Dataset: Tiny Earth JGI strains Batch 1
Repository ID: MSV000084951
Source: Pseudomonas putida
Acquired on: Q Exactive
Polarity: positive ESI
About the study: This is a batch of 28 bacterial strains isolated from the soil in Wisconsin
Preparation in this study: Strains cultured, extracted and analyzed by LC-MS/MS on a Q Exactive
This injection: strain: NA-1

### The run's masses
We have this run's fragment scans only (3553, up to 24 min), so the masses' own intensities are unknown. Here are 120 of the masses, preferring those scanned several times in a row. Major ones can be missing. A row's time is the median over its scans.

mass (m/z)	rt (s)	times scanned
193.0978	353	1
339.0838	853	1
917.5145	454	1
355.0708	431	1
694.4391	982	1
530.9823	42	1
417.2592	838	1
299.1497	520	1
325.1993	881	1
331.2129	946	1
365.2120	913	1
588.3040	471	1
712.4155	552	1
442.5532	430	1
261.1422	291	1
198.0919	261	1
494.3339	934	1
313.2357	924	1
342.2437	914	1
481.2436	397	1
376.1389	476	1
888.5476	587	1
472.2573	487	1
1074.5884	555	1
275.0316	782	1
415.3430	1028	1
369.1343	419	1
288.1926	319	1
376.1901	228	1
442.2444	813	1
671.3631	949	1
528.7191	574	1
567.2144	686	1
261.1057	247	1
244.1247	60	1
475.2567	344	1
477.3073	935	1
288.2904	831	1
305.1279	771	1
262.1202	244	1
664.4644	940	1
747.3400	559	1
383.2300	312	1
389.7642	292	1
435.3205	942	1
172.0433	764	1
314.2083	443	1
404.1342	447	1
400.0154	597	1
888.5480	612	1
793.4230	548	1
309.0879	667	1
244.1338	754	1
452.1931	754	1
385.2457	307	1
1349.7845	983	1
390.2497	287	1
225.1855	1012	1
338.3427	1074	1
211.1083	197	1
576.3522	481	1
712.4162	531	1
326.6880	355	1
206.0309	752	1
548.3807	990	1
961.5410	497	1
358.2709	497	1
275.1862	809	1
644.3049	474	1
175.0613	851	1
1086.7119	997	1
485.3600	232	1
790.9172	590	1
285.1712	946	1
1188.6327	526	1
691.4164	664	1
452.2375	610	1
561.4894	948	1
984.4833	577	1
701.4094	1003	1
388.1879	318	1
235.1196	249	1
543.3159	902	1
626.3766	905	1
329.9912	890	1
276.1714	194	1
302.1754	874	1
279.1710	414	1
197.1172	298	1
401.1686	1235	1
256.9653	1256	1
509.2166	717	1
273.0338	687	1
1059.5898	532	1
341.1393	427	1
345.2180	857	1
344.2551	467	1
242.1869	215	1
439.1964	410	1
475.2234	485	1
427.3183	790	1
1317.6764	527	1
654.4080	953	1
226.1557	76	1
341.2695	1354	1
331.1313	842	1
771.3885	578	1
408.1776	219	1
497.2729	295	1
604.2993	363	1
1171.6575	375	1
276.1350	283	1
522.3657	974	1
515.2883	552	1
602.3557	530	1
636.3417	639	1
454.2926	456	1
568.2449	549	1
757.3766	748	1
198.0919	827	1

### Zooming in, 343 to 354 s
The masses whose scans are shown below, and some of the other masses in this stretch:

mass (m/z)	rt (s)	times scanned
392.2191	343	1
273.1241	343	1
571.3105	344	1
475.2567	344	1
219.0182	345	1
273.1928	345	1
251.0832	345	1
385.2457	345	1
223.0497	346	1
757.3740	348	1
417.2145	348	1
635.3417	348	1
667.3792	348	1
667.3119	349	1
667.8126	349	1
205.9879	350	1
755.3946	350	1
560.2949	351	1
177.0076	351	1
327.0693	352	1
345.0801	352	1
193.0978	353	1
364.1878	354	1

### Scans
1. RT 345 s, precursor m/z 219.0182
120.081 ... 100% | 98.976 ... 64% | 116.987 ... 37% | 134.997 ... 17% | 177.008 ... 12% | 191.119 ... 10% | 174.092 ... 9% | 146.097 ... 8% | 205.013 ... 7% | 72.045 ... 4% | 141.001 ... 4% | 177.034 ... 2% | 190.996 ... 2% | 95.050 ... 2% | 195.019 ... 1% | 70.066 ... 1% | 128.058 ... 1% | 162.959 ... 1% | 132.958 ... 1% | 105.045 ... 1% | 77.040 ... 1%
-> Precursor loses C2H2O to 177.008. Formula: undetermined. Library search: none.

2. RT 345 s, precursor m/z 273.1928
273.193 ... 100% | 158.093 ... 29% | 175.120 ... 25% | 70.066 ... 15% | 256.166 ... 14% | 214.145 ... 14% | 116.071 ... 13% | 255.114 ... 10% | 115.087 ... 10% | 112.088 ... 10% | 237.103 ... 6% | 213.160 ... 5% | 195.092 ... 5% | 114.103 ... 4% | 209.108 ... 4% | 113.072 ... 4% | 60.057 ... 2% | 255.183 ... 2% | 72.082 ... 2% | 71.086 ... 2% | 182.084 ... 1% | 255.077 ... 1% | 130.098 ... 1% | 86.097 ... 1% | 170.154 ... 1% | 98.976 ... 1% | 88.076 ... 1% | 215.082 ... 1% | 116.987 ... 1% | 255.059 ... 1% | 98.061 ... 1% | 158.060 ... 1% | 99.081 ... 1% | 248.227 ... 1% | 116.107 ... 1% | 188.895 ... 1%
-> Ion C12H25N4O3+, likely [M+H]+ of C12H24N4O3; structure open. Class: Carboxylic acids and derivatives.
Peaks:
- m/z 273.193 C12H25N4O3+ (precursor)
- m/z 256.166 C12H22N3O3+ loss of NH3
- m/z 255.183 C12H23N4O2+ loss of H2O
- m/z 214.145 C11H20NO3+ loss of CH5N3
- m/z 213.160 C11H21N2O2+ loss of CH4N2O
- m/z 175.120 C6H15N4O2+ loss of C6H10O
- m/z 170.154 C10H20NO+
- m/z 158.093 C6H12N3O2+
- m/z 130.098 C5H12N3O+
- m/z 116.071 C5H10NO2+
- m/z 115.087 C5H11N2O+
- m/z 114.103 C5H12N3+
- m/z 113.072 C5H9N2O+
- m/z 112.088 C5H10N3+
- m/z 86.097 C5H12N+
- m/z 72.082 C4H10N+
- m/z 71.086 C5H11+
- m/z 70.066 C4H8N+

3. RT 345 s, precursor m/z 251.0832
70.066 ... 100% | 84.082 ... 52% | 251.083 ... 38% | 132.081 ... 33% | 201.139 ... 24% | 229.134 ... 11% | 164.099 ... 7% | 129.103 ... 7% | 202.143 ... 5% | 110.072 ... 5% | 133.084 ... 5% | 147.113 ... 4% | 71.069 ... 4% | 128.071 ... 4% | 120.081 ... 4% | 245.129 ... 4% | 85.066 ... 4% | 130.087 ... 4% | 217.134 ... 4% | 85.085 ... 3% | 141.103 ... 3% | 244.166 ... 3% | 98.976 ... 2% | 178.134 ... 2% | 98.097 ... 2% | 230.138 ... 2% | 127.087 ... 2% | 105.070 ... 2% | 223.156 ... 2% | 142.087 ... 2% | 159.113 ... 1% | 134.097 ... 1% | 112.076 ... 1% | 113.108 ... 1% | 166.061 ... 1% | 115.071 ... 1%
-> Ion C10H16N2NaO2S+, likely [M+Na]+ of C10H16N2O2S; structure open. Another ion of the same compound would help confirm this.
Peaks:
- m/z 251.083 C10H16N2NaO2S+ (precursor)
- m/z 147.113 C6H15N2O2+
- m/z 132.081 C9H10N+
- m/z 129.103 C6H13N2O+
- m/z 84.082 C5H10N+
- m/z 70.066 C4H8N+

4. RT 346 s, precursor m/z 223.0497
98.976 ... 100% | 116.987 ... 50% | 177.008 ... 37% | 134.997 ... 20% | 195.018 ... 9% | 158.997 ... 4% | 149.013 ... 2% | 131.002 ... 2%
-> Likely calcium adduct ion: CaC6H15O6+.

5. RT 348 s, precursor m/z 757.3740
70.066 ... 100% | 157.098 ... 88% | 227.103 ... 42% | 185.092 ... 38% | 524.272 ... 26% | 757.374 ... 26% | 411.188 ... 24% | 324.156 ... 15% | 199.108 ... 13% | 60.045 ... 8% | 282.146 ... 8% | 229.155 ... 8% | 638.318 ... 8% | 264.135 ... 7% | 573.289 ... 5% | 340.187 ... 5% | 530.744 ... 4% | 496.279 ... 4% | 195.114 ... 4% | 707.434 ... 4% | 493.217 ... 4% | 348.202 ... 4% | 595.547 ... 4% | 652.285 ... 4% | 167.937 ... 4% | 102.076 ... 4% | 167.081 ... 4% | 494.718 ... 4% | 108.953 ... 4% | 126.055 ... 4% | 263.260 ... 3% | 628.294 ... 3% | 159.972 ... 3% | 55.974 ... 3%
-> Ion C32H53N8O13+, likely [M+H]+ of C32H52N8O13; structure open.
Peaks:
- m/z 757.374 C32H53N8O13+ (precursor)
- m/z 573.289 C24H41N6O10+
- m/z 524.272 C23H42NO12+
- m/z 282.146 C13H20N3O4+
- m/z 264.135 C13H18N3O3+
- m/z 229.155 C11H21N2O3+
- m/z 227.103 C10H15N2O4+
- m/z 199.108 C9H15N2O3+
- m/z 195.114 C10H15N2O2+
- m/z 185.092 C8H13N2O3+
- m/z 157.098 C7H13N2O2+
- m/z 70.066 C4H8N+
- m/z 60.045 C2H6NO+

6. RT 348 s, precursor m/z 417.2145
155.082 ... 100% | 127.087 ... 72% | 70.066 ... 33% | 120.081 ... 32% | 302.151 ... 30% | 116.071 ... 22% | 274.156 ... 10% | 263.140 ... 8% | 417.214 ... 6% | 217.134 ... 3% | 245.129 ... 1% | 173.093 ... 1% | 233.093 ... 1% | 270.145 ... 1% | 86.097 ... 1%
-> Ion C21H29N4O5+, likely [M+H]+ of C21H28N4O5; structure open. Class: Polypeptides.
Chance of each structure for C21H28N4O5 [M+H]+:
- 0.21 NCC(=O)N1CCCC1C(=O)NC(Cc1ccccc1)C(=O)N1CCCC1C(=O)O (in silico)
- 0.79 other
Peaks:
- m/z 417.214 C21H29N4O5+ (precursor)
- m/z 302.151 C16H20N3O3+
- m/z 274.156 C15H20N3O2+
- m/z 263.140 C14H19N2O3+
- m/z 155.082 C7H11N2O2+
- m/z 127.087 C6H11N2O+
- m/z 120.081 C8H10N+
- m/z 116.071 C5H10NO2+
- m/z 70.066 C4H8N+

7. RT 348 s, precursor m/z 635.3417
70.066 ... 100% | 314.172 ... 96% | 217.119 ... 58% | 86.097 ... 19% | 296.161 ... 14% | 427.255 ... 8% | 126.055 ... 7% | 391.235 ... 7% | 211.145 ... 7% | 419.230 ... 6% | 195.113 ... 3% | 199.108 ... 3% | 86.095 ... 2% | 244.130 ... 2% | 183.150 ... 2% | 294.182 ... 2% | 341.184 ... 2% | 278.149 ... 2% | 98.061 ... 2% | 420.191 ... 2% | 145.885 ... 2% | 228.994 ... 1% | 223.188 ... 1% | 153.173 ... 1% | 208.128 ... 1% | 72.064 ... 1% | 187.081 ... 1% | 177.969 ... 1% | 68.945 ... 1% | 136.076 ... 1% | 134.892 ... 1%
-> Ion C30H47N6O9+, likely [M+H]+ of C30H46N6O9; structure open.
Chance of each structure for C30H46N6O9 [M+H]+:
- 0.12 CC(C)CC(NC(=O)C1CCCN1C(=O)C1CCC(=O)N1)C(=O)N1CCCC1C(=O)N1CCCC1C(=O)NC(C(=O)O)C(C)O (in silico)
- 0.88 other
Peaks:
- m/z 314.172 C14H24N3O5+
- m/z 296.161 C14H22N3O4+
- m/z 217.119 C9H17N2O4+
- m/z 211.145 C11H19N2O2+
- m/z 126.055 C6H8NO2+
- m/z 86.097 C5H12N+
- m/z 70.066 C4H8N+

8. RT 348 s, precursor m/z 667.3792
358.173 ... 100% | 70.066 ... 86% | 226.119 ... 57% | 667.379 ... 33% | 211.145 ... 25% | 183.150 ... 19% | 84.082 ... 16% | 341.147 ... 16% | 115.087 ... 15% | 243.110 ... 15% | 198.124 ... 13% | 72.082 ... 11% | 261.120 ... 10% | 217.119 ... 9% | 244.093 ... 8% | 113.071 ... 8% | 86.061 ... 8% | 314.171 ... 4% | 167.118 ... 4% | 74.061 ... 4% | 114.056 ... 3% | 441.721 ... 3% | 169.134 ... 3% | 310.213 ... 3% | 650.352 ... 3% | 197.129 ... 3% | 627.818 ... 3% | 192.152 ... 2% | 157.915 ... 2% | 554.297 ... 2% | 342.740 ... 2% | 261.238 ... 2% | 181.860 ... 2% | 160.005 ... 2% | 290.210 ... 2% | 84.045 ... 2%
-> Fragments with one fitting formula: 115.087 C5H11N2O+, 113.071 C5H9N2O+, 86.061 C4H8NO+, 84.082 C5H10N+. Formula: undetermined. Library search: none.

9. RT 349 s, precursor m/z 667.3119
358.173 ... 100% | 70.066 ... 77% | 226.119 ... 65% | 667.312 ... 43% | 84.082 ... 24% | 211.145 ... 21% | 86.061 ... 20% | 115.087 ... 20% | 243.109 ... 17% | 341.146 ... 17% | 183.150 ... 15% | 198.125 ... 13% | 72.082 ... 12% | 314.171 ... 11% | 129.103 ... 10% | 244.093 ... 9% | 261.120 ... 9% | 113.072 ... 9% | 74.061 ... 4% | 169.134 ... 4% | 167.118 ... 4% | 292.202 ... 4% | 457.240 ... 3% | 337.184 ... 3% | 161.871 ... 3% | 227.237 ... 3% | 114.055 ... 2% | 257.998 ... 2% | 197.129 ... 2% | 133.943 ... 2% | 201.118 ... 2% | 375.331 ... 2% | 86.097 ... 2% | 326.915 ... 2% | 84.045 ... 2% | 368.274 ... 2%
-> Fragments with one fitting formula: 129.103 C6H13N2O+, 115.087 C5H11N2O+, 113.072 C5H9N2O+, 86.061 C4H8NO+, 84.082 C5H10N+, 72.082 C4H10N+. Formula: undetermined. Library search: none.

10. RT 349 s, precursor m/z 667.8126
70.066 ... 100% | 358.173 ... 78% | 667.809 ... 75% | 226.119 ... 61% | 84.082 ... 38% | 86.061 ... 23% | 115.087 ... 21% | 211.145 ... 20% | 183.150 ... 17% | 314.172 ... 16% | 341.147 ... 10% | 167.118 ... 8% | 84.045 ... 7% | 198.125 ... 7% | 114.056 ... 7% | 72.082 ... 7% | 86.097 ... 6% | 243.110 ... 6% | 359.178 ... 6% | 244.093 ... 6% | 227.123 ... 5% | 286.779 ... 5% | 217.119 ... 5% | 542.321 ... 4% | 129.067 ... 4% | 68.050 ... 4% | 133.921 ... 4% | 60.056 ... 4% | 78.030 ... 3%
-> Fragments with one fitting formula: 167.118 C9H15N2O+, 115.087 C5H11N2O+, 114.056 C5H8NO2+, 86.097 C5H12N+, 86.061 C4H8NO+, 84.082 C5H10N+, 84.045 C4H6NO+. Formula: undetermined. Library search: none.

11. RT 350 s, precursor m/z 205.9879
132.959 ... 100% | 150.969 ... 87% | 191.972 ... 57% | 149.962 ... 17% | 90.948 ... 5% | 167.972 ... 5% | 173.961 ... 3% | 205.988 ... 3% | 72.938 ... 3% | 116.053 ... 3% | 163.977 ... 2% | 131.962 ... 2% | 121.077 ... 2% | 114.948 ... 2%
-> Likely inorganic or metal-containing ion.

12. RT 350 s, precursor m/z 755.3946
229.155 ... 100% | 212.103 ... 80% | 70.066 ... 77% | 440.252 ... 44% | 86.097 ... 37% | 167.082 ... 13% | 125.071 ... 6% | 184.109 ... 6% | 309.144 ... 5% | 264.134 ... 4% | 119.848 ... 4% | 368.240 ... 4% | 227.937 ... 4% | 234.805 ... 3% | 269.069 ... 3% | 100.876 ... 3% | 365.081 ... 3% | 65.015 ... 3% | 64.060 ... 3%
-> Ion C33H55N8O12+, likely [M+H]+ of C33H54N8O12; structure open.
Peaks:
- m/z 309.144 C11H17N8O3+
- m/z 229.155 C11H21N2O3+
- m/z 212.103 C9H14N3O3+
- m/z 184.109 C8H14N3O2+
- m/z 167.082 C8H11N2O2+
- m/z 125.071 C6H9N2O+
- m/z 86.097 C5H12N+
- m/z 70.066 C4H8N+

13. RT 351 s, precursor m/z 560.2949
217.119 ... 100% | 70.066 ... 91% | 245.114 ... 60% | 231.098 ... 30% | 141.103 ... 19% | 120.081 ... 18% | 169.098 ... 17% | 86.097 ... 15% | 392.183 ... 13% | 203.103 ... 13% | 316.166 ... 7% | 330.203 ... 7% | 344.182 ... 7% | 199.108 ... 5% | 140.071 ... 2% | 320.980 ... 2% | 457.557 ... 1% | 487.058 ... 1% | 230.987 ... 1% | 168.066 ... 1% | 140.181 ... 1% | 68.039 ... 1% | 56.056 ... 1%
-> Ion C24H42N5O10+, likely [M+H]+ of C24H41N5O10; structure open. Class: Polypeptides.
Chance of each structure for C24H41N5O10 [M+H]+:
- 0.09 CCC(C)C(NC(=O)C(CCC(=O)O)NC(=O)C(N)C(C)O)C(=O)N1CCCC1C(=O)NC(C(=O)O)C(C)O (in silico)
- 0.05 CC(C)CC(NC(=O)C(CCC(=O)O)NC(=O)C(N)C(C)O)C(=O)N1CCCC1C(=O)NC(C(=O)O)C(C)O (in silico)
- 0.86 other
Peaks:
- m/z 392.183 C21H28O7+•
- m/z 330.203 C15H28N3O5+
- m/z 245.114 C10H17N2O5+
- m/z 231.098 C9H15N2O5+
- m/z 217.119 C9H17N2O4+
- m/z 203.103 C8H15N2O4+
- m/z 199.108 C9H15N2O3+
- m/z 169.098 C8H13N2O2+
- m/z 141.103 C7H13N2O+
- m/z 120.081 C8H10N+
- m/z 86.097 C5H12N+
- m/z 70.066 C4H8N+

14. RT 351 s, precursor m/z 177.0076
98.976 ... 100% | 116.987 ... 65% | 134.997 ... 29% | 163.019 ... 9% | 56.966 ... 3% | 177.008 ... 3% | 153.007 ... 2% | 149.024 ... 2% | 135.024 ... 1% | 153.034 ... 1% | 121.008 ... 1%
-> Likely calcium adduct ion: CaC4H9O5+.

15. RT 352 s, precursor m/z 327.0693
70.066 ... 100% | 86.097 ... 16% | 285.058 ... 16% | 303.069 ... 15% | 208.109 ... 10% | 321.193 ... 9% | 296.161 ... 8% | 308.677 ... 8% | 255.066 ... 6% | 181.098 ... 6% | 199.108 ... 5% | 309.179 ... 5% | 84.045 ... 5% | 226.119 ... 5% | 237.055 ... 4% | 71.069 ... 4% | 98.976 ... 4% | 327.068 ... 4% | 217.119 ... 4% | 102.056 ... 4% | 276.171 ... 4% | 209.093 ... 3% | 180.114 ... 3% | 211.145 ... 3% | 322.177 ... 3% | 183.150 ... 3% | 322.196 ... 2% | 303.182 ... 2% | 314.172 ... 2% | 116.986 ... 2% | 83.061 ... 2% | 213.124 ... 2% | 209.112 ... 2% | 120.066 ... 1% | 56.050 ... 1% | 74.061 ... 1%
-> Precursor loses C2H2O to 285.058. Fragments with one fitting formula: 86.097 C5H12N+. Formula: undetermined. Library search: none.

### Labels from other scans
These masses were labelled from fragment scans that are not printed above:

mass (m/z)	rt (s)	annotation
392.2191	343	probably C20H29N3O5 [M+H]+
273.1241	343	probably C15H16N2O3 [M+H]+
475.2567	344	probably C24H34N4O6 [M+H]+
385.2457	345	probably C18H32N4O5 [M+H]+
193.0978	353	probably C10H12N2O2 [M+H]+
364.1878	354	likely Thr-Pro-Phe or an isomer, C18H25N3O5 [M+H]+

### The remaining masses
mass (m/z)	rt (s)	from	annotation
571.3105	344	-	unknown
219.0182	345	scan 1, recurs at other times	unknown (perhaps background, or a peak's tail)
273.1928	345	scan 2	probably C12H24N4O3 [M+H]+
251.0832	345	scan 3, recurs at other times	probably C10H16N2O2S [M+Na]+ (perhaps background, or a peak's tail)
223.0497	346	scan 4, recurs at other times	probably a calcium adduct ion (perhaps background, or a peak's tail)
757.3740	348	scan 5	probably C32H52N8O13 [M+H]+
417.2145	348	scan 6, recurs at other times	probably C21H28N4O5 [M+H]+ (perhaps background, or a peak's tail)
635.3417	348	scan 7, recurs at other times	probably C30H46N6O9 [M+H]+ (perhaps background, or a peak's tail)
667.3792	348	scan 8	unknown
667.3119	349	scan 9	unknown
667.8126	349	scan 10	unknown
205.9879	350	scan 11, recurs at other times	probably an inorganic or metal-containing ion (perhaps background, or a peak's tail)
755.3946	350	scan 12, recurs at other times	probably C33H54N8O12 [M+H]+ (perhaps background, or a peak's tail)
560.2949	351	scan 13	probably C24H41N5O10 [M+H]+
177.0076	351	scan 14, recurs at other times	probably a calcium adduct ion (perhaps background, or a peak's tail)
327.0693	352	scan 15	unknown
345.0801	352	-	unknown